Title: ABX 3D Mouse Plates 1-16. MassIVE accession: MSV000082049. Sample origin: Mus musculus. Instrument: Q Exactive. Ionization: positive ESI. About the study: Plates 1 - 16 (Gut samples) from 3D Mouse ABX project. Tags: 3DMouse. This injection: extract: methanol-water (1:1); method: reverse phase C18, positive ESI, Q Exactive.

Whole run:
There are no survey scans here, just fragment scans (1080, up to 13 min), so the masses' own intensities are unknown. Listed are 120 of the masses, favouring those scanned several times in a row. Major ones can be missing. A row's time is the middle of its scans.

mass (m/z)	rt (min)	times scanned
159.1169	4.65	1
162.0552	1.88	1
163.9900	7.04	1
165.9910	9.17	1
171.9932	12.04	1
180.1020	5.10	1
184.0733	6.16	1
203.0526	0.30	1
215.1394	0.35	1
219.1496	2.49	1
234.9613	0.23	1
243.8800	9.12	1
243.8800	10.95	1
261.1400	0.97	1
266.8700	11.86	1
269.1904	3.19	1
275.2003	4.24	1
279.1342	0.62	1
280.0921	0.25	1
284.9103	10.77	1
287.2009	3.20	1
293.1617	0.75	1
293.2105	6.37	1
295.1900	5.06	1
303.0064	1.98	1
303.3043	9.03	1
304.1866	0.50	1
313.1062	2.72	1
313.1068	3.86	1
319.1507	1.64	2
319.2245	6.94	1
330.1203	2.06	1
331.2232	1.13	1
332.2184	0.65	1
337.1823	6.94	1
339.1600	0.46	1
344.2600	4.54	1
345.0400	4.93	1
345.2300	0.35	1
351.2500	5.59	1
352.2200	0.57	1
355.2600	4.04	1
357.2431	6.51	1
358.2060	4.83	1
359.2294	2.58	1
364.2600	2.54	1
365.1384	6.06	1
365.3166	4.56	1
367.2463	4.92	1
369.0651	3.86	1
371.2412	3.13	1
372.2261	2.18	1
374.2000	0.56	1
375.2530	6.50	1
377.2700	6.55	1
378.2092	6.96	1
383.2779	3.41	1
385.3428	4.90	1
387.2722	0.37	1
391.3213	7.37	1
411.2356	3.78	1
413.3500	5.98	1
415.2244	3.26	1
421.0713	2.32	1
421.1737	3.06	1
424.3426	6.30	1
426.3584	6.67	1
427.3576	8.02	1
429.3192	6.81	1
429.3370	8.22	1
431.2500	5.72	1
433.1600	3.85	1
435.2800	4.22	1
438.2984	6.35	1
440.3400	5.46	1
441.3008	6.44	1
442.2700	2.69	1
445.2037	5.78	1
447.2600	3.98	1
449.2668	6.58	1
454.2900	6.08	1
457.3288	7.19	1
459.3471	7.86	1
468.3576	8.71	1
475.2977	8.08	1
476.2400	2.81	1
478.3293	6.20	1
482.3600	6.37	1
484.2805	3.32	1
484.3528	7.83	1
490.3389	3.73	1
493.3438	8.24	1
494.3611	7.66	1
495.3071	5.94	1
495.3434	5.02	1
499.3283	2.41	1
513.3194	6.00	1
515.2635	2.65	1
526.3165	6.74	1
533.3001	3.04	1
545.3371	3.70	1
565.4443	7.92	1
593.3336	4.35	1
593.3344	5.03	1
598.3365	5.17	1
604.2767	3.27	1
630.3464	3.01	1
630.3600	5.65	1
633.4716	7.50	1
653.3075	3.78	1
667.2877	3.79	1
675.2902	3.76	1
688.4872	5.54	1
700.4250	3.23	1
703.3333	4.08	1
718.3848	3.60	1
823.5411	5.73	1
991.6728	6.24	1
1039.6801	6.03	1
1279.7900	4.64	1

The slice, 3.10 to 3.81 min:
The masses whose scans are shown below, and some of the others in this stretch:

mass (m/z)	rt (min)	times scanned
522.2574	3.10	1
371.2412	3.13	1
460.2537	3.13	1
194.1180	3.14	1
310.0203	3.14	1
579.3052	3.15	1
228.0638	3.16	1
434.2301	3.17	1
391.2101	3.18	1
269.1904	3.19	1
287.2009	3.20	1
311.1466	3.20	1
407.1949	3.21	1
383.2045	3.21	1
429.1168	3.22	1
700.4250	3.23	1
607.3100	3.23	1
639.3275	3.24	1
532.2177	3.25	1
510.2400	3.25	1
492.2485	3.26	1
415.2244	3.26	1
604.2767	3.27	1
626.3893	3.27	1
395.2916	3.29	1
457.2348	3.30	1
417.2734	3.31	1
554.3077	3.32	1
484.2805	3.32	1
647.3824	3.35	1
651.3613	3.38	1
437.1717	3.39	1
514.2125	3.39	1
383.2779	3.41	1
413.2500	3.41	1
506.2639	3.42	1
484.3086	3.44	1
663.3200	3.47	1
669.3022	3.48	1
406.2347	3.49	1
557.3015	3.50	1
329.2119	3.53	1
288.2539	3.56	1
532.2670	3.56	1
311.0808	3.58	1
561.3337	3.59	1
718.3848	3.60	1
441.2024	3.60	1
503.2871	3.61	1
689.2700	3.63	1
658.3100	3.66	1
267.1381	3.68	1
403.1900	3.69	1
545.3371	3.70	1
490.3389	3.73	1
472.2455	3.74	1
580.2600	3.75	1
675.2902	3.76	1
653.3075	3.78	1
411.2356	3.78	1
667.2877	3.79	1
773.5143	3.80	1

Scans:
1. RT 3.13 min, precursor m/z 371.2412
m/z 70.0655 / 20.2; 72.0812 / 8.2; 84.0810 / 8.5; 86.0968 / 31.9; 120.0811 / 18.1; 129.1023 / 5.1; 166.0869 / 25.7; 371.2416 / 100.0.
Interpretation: Fragments with one fitting formula: 120.0811 C8H10N+, 86.0968 C5H12N+, 84.0810 C5H10N+, 72.0812 C4H10N+, 70.0655 C4H8N+. Formula: undetermined. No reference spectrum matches.

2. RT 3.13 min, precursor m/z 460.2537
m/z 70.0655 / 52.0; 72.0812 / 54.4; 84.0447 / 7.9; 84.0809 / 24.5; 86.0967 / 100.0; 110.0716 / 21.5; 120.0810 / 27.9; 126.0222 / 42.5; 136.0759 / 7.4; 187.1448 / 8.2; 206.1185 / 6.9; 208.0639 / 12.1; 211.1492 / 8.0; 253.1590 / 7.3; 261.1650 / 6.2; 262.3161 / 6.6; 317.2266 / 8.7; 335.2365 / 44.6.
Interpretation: Ion formula probably C23H34N5O5+. Possibly formed in the source.
Assigned peaks: 335.2365: C22H29N3+• | 261.1650: C20H21+ | 253.1590: C18H21O+ | 211.1492: C16H19+ | 208.0639: C13H8N2O+• | 206.1185: C12H16NO2+ | 187.1448: C9H19N2O2+ | 136.0759: C8H10NO+ | 120.0810: C8H10N+ | 110.0716: C5H8N3+ | 86.0967: C5H12N+ | 84.0809: C5H10N+ | 84.0447: C4H6NO+ | 72.0812: C4H10N+ | 70.0655: C4H8N+

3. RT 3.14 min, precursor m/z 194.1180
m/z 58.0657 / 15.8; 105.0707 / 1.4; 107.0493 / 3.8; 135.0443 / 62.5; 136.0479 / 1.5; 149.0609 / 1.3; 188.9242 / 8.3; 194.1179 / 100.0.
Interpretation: Tentatively (4-carboxyphenyl)methyl-trimethylazanium, C[N+](C)(C)Cc1ccc(C(=O)O)cc1 (C11H16NO2, [M]+).
Ranked candidates for C11H16NO2 [M]+: (4-carboxyphenyl)methyl-trimethylazanium, C[N+](C)(C)Cc1ccc(C(=O)O)cc1 57% | (3-carboxyphenyl)methyl-trimethylazanium, C[N+](C)(C)Cc1cccc(C(=O)O)c1 6% | none of these 37%
Assigned peaks: 194.1179: C11H16NO2+ (precursor) | 135.0443: C8H7O2+ (loss of C3H9N) | 107.0493: C7H7O+ (loss of C4H9NO) | 58.0657: C3H8N+

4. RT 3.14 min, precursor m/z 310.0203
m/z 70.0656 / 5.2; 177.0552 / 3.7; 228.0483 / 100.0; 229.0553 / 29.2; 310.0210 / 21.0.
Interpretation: Ion formula probably C13H12NO4S2+.
Assigned peaks: 310.0210: C13H12NO4S2+ (precursor) | 229.0553: C13H11NOS+• | 228.0483: C13H10NOS+ (loss of H2O3S)

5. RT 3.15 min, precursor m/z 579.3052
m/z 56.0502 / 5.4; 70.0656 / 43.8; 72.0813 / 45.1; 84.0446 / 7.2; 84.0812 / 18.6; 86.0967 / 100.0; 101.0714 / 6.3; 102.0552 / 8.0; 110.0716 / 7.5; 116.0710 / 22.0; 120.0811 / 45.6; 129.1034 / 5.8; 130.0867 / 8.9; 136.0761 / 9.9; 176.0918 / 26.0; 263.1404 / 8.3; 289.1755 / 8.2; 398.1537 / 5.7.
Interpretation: Fragments with one fitting formula: 136.0761 C8H10NO+, 130.0867 C6H12NO2+, 120.0811 C8H10N+, 116.0710 C5H10NO2+, 110.0716 C5H8N3+, 102.0552 C4H8NO2+, 101.0714 C4H9N2O+, 86.0967 C5H12N+, 84.0812 C5H10N+, 84.0446 C4H6NO+, 72.0813 C4H10N+, 70.0656 C4H8N+, 56.0502 C3H6N+. Formula: undetermined. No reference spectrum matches.

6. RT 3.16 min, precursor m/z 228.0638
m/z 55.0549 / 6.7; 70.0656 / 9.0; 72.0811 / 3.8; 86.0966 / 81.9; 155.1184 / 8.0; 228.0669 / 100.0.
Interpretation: Fragments with one fitting formula: 86.0966 C5H12N+, 70.0656 C4H8N+, 55.0549 C4H7+. Candidate ion formulas, none certain: C6H15NO6P+ 0.23. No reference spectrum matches.

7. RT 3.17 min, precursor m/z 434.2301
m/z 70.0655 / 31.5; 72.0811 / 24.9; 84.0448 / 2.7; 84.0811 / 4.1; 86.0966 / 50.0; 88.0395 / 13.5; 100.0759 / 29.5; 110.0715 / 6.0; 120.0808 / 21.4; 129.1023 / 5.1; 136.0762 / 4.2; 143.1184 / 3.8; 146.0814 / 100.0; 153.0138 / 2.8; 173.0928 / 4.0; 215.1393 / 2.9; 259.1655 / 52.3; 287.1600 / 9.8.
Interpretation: Fragments with one fitting formula: 146.0814 C6H12NO3+, 120.0808 C8H10N+, 110.0715 C5H8N3+, 100.0759 C5H10NO+, 88.0395 C3H6NO2+, 86.0966 C5H12N+, 72.0811 C4H10N+, 70.0655 C4H8N+. Candidate ion formulas, none certain: C22H32N3O6+ 0.09. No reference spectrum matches.

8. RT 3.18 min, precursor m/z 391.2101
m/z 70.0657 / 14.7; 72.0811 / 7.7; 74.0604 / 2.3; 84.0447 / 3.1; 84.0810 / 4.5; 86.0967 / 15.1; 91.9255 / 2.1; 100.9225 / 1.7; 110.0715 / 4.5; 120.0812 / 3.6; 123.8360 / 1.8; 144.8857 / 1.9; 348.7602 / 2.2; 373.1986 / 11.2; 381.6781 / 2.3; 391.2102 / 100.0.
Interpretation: Fragments with one fitting formula: 120.0812 C8H10N+, 110.0715 C5H8N3+, 86.0967 C5H12N+, 84.0810 C5H10N+, 84.0447 C4H6NO+, 74.0604 C3H8NO+, 72.0811 C4H10N+, 70.0657 C4H8N+. Candidate ion formulas, none certain: C18H27N6O4+ 0.20. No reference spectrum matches.

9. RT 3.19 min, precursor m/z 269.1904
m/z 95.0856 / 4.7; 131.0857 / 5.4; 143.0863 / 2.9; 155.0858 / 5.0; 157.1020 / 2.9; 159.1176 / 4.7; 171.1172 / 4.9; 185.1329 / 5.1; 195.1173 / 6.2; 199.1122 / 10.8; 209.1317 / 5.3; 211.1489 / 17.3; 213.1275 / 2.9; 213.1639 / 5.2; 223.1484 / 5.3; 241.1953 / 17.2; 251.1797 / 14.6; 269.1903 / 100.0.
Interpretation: Mass differences fit H2O to 251.1797, CO to 241.1953, C2H6O to 223.1484, C4H8 to 213.1275. Fragments with one fitting formula: 171.1172 C13H15+, 159.1176 C12H15+, 157.1020 C12H13+, 155.0858 C12H11+, 143.0863 C11H11+, 131.0857 C10H11+, 95.0856 C7H11+. Formula: undetermined. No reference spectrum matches.

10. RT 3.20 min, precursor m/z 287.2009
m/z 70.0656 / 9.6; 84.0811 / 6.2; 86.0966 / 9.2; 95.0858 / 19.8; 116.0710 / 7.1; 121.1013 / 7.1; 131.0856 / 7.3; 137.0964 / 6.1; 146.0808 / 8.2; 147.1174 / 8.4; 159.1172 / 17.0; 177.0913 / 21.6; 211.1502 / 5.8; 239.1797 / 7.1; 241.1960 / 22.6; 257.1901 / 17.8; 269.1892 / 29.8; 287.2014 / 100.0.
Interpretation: Mass differences fit CH2O to 257.1901, CH2O2 to 241.1960. Fragments with one fitting formula: 159.1172 C12H15+, 147.1174 C11H15+, 137.0964 C9H13O+, 131.0856 C10H11+, 121.1013 C9H13+, 95.0858 C7H11+, 86.0966 C5H12N+, 84.0811 C5H10N+, 70.0656 C4H8N+. Formula: undetermined. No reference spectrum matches.

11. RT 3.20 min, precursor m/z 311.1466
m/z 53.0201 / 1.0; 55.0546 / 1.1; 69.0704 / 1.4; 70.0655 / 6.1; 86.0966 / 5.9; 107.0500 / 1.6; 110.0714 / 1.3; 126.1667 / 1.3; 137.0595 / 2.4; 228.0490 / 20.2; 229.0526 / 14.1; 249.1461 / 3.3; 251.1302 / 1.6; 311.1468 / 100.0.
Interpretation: Fragments with one fitting formula: 110.0714 C5H8N3+, 107.0500 C7H7O+, 86.0966 C5H12N+, 70.0655 C4H8N+, 69.0704 C5H9+, 55.0546 C4H7+. Formula: undetermined. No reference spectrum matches.

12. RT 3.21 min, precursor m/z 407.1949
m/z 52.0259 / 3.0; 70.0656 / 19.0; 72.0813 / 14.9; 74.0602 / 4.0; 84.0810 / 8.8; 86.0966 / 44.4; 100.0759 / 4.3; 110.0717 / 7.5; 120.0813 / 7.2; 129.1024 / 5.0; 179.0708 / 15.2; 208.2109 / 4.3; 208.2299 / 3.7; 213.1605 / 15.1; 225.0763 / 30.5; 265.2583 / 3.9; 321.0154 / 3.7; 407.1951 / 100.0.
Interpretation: Likely formula C22H28N2O4 ([M+Na]+, ion C22H28N2NaO4+). This ion alone may not settle the call.
Assigned peaks: 407.1951: C22H28N2NaO4+ (precursor) | 225.0763: C12H12NNaO2+• | 213.1605: C11H21N2O2+ | 179.0708: C10H11O3+ | 129.1024: C6H13N2O+ | 120.0813: C8H10N+ | 100.0759: C5H10NO+ | 86.0966: C5H12N+ | 84.0810: C5H10N+ | 74.0602: C3H8NO+ | 72.0813: C4H10N+ | 70.0656: C4H8N+

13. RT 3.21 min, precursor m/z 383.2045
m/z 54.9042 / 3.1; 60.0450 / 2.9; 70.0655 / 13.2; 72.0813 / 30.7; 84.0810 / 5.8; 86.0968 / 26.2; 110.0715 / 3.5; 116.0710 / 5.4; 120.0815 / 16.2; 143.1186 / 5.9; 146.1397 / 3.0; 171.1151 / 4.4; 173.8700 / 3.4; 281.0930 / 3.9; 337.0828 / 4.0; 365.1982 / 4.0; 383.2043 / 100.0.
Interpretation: Fragments with one fitting formula: 146.1397 C5H16N5+, 143.1186 C7H15N2O+, 120.0815 C8H10N+, 116.0710 C5H10NO2+, 110.0715 C5H8N3+, 86.0968 C5H12N+, 84.0810 C5H10N+, 72.0813 C4H10N+, 70.0655 C4H8N+, 60.0450 C2H6NO+. Candidate ion formulas, none certain: C16H27N6O5+ 0.22. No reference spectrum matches.

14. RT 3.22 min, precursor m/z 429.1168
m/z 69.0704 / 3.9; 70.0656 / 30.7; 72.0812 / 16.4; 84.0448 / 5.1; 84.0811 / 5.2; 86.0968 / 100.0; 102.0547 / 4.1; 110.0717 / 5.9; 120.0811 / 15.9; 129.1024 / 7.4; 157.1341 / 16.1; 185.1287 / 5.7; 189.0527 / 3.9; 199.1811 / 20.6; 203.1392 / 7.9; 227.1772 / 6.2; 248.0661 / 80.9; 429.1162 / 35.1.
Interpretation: Fragments with one fitting formula: 157.1341 C8H17N2O+, 120.0811 C8H10N+, 86.0968 C5H12N+, 84.0811 C5H10N+, 84.0448 C4H6NO+, 72.0812 C4H10N+, 70.0656 C4H8N+. Formula: undetermined. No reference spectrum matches.

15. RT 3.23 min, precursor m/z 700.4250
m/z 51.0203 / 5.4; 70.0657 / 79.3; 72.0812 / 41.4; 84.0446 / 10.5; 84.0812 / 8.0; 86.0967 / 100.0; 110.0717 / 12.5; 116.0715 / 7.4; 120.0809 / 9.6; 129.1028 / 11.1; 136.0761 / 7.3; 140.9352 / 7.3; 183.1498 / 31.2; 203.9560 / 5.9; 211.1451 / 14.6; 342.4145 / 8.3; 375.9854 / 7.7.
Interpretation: Ion formula probably C32H58N7O10+. A better scan would help confirm this.
Assigned peaks: 211.1451: C11H19N2O2+ | 183.1498: C10H19N2O+ | 136.0761: C8H10NO+ | 129.1028: C6H13N2O+ | 120.0809: C8H10N+ | 116.0715: C5H10NO2+ | 110.0717: C5H8N3+ | 86.0967: C5H12N+ | 84.0812: C5H10N+ | 84.0446: C4H6NO+ | 72.0812: C4H10N+ | 70.0657: C4H8N+

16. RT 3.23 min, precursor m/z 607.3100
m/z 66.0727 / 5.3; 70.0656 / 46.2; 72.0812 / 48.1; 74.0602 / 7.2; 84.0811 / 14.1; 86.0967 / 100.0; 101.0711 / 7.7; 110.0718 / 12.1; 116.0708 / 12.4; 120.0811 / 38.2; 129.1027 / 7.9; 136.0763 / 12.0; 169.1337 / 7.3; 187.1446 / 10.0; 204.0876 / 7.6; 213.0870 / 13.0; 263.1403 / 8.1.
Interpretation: Fragments with one fitting formula: 136.0763 C8H10NO+, 129.1027 C6H13N2O+, 120.0811 C8H10N+, 116.0708 C5H10NO2+, 101.0711 C4H9N2O+, 86.0967 C5H12N+, 84.0811 C5H10N+, 74.0602 C3H8NO+, 72.0812 C4H10N+, 70.0656 C4H8N+. Formula: undetermined. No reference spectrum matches.

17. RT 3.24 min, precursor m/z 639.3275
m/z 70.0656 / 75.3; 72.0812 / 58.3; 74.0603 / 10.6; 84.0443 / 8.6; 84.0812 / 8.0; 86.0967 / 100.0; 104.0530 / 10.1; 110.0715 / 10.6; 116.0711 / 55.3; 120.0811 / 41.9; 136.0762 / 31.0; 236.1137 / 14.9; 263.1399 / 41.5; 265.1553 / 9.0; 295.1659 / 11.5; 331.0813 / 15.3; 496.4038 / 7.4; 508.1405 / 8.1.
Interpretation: Ion formula probably C30H47N4O11+. A better scan would help confirm this.
Ranked candidates for C30H46N4O11 [M+H]+: CC(C)CC(NC(=O)C(NCC(=O)C(O)C(O)C(O)CO)C(C)O)C(=O)NC(Cc1ccccc1)C(=O)N1CCCC1C(=O)O (in silico) 7% | CCC(C)C(NC(=O)C(NCC(=O)C(O)C(O)C(O)CO)C(C)O)C(=O)NC(Cc1ccccc1)C(=O)N1CCCC1C(=O)O (in silico) 7% | none of these 86%
Assigned peaks: 331.0813: C17H15O7+ | 295.1659: C15H23N2O4+ | 265.1553: C14H21N2O3+ | 263.1399: C14H19N2O3+ | 236.1137: C9H18NO6+ | 136.0762: C8H10NO+ | 120.0811: C8H10N+ | 116.0711: C5H10NO2+ | 110.0715: C5H8N3+ | 86.0967: C5H12N+ | 84.0812: C5H10N+ | 84.0443: C4H6NO+ | 74.0603: C3H8NO+ | 72.0812: C4H10N+ | 70.0656: C4H8N+

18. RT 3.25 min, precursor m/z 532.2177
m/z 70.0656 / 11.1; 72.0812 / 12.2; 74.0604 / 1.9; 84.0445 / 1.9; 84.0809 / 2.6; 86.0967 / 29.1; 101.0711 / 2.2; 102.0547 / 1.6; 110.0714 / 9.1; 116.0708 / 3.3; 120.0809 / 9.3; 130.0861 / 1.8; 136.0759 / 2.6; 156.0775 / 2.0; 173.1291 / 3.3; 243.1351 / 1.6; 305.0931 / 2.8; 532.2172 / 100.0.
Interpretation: Fragments with one fitting formula: 173.1291 C8H17N2O2+, 136.0759 C8H10NO+, 120.0809 C8H10N+, 116.0708 C5H10NO2+, 110.0714 C5H8N3+, 102.0547 C4H8NO2+, 101.0711 C4H9N2O+, 86.0967 C5H12N+, 84.0809 C5H10N+, 84.0445 C4H6NO+, 74.0604 C3H8NO+, 72.0812 C4H10N+, 70.0656 C4H8N+. Formula: undetermined. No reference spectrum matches.

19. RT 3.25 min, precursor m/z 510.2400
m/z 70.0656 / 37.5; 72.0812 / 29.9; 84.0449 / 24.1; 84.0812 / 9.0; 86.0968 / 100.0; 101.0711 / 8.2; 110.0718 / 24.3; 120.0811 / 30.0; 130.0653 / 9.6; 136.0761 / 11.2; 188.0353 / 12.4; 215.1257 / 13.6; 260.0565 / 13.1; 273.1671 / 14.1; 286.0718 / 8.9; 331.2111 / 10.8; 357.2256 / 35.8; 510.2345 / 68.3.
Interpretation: Fragments with one fitting formula: 136.0761 C8H10NO+, 130.0653 C9H8N+, 120.0811 C8H10N+, 101.0711 C4H9N2O+, 86.0968 C5H12N+, 84.0812 C5H10N+, 84.0449 C4H6NO+, 72.0812 C4H10N+, 70.0656 C4H8N+. Formula: undetermined. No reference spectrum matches.

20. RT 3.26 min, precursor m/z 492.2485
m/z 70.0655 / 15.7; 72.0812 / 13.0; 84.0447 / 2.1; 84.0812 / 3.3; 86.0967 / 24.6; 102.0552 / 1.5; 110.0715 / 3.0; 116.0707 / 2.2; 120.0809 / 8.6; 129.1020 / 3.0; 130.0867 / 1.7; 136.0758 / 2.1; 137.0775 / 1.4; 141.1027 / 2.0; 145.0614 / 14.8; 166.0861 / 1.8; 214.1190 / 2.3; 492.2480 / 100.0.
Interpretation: Ion formula probably C26H35N3NaO5+. This ion alone may not settle the call.
Assigned peaks: 492.2480: C26H35N3NaO5+ (precursor) | 214.1190: C9H16N3O3+ | 166.0861: C9H12NO2+ | 145.0614: C5H9N2O3+ | 141.1027: C7H13N2O+ | 136.0758: C8H10NO+ | 130.0867: C6H12NO2+ | 129.1020: C6H13N2O+ | 120.0809: C8H10N+ | 116.0707: C5H10NO2+ | 110.0715: C5H8N3+ | 102.0552: C4H8NO2+ | 86.0967: C5H12N+ | 84.0812: C5H10N+ | 84.0447: C4H6NO+ | 72.0812: C4H10N+ | 70.0655: C4H8N+

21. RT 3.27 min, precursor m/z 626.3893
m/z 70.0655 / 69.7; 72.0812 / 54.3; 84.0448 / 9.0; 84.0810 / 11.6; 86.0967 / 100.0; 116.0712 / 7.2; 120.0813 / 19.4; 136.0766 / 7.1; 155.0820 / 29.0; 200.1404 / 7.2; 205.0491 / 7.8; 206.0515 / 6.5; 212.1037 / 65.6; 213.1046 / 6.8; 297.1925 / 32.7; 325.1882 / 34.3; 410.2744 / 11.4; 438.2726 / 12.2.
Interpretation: Tentatively CCC(C)C(NC(=O)CNC(=O)C(CC(C)C)NC(=O)C1CCCN1)C(=O)NC(C(=O)NCC(=O)NCC(=O)O)C(C)CC or a related isomer (C29H51N7O8, [M+H]+). Likely class: Polypeptides.
Assigned peaks: 438.2726: C21H36N5O5+ | 325.1882: C15H25N4O4+ | 212.1037: C9H14N3O3+ | 200.1404: C9H18N3O2+ | 155.0820: C7H11N2O2+ | 136.0766: C8H10NO+ | 120.0813: C8H10N+ | 116.0712: C5H10NO2+ | 86.0967: C5H12N+ | 84.0810: C5H10N+ | 84.0448: C4H6NO+ | 72.0812: C4H10N+ | 70.0655: C4H8N+

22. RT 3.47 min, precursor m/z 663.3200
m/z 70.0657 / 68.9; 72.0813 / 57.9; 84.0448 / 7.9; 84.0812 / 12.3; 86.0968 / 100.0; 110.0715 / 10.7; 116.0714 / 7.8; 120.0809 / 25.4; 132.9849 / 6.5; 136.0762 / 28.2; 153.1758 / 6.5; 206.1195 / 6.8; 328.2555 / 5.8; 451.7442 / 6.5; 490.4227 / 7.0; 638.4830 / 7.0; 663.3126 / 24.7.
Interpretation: Fragments with one fitting formula: 136.0762 C8H10NO+, 120.0809 C8H10N+, 116.0714 C5H10NO2+, 110.0715 C5H8N3+, 86.0968 C5H12N+, 84.0812 C5H10N+, 84.0448 C4H6NO+, 72.0813 C4H10N+, 70.0657 C4H8N+. Formula: undetermined. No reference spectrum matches.

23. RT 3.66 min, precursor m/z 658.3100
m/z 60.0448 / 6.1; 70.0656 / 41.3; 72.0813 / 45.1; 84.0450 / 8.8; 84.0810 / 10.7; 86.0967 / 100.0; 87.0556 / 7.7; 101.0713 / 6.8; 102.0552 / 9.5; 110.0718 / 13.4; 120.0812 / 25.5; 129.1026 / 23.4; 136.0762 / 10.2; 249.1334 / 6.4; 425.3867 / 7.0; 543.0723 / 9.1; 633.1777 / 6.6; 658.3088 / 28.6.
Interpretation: Fragments with one fitting formula: 136.0762 C8H10NO+, 129.1026 C6H13N2O+, 120.0812 C8H10N+, 102.0552 C4H8NO2+, 101.0713 C4H9N2O+, 87.0556 C3H7N2O+, 86.0967 C5H12N+, 84.0810 C5H10N+, 84.0450 C4H6NO+, 72.0813 C4H10N+, 70.0656 C4H8N+, 60.0448 C2H6NO+. Formula: undetermined. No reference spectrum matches.

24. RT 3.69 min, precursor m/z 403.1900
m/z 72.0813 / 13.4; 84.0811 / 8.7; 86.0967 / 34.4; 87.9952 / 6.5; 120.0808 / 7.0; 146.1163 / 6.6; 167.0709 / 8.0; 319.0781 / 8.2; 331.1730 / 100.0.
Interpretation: Fragments with one fitting formula: 120.0808 C8H10N+, 86.0967 C5H12N+, 84.0811 C5H10N+, 72.0813 C4H10N+. Formula: undetermined. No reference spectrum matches.

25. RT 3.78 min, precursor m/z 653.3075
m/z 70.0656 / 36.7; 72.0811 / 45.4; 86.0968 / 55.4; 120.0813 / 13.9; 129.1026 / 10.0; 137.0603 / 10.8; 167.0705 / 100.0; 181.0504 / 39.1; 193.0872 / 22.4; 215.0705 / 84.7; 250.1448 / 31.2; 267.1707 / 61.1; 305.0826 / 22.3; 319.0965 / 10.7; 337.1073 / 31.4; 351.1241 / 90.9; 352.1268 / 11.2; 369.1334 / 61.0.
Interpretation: Fragments with one fitting formula: 129.1026 C6H13N2O+, 120.0813 C8H10N+, 86.0968 C5H12N+, 72.0811 C4H10N+, 70.0656 C4H8N+. Candidate ion formulas, none certain: C35H45N2O10+ 0.18. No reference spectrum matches.

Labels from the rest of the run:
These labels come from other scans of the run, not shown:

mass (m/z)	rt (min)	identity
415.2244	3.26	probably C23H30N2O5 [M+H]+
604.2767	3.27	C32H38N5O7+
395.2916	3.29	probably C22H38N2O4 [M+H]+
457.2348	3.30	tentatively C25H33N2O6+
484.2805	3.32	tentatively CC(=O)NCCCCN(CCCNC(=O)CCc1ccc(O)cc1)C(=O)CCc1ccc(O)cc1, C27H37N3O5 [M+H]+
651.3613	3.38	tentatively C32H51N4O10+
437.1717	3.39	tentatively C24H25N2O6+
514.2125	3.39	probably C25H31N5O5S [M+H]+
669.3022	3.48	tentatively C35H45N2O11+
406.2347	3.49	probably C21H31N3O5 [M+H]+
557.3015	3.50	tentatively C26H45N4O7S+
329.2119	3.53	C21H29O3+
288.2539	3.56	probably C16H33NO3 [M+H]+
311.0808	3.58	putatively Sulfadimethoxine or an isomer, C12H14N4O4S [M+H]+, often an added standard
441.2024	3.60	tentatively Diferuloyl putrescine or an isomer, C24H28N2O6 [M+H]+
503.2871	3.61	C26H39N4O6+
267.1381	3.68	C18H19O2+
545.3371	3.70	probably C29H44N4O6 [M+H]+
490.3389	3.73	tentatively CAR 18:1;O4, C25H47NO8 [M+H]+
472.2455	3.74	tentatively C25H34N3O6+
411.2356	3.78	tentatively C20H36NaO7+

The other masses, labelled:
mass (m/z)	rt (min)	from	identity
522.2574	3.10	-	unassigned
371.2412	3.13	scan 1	unassigned
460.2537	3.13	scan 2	tentatively C23H34N5O5+
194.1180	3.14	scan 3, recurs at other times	tentatively (4-carboxyphenyl)methyl-trimethylazanium, C11H16NO2 [M]+, usually a lab contaminant (perhaps background, or a peak's tail)
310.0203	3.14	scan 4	tentatively C13H12NO4S2+
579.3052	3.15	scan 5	unassigned
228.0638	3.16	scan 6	unassigned
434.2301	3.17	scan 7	unassigned
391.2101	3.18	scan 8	unassigned
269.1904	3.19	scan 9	unassigned
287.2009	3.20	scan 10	unassigned
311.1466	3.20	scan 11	unassigned
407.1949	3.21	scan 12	probably C22H28N2O4 [M+Na]+
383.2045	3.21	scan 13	unassigned
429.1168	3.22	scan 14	unassigned
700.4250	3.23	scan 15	tentatively C32H58N7O10+
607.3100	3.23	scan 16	unassigned
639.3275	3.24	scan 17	tentatively C30H47N4O11+
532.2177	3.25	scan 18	unassigned
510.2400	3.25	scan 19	unassigned
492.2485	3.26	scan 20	tentatively C26H35N3NaO5+
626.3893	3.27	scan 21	tentatively CCC(C)C(NC(=O)CNC(=O)C(CC(C)C)NC(=O)C1CCCN1)C(=O)NC(C(=O)NCC(=O)NCC(=O)O)C(C)CC or an isomer, C29H51N7O8 [M+H]+
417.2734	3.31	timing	probably [M+Na]+ of the molecule that gives 395.2916 (C22H38N2O4)
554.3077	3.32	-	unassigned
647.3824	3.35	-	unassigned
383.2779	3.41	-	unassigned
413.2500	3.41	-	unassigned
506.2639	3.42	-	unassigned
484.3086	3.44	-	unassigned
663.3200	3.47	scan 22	unassigned
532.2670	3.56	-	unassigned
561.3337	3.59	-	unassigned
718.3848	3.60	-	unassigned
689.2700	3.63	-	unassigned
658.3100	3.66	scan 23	unassigned
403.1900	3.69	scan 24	unassigned
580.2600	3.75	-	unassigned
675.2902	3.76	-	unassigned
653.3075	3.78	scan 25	unassigned
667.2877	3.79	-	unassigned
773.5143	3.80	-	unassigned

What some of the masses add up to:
- At 3.29 min, 2 masses probably come from one molecule, C22H38N2O4: 395.2916 [M+H]+ and 417.2734 [M+Na]+.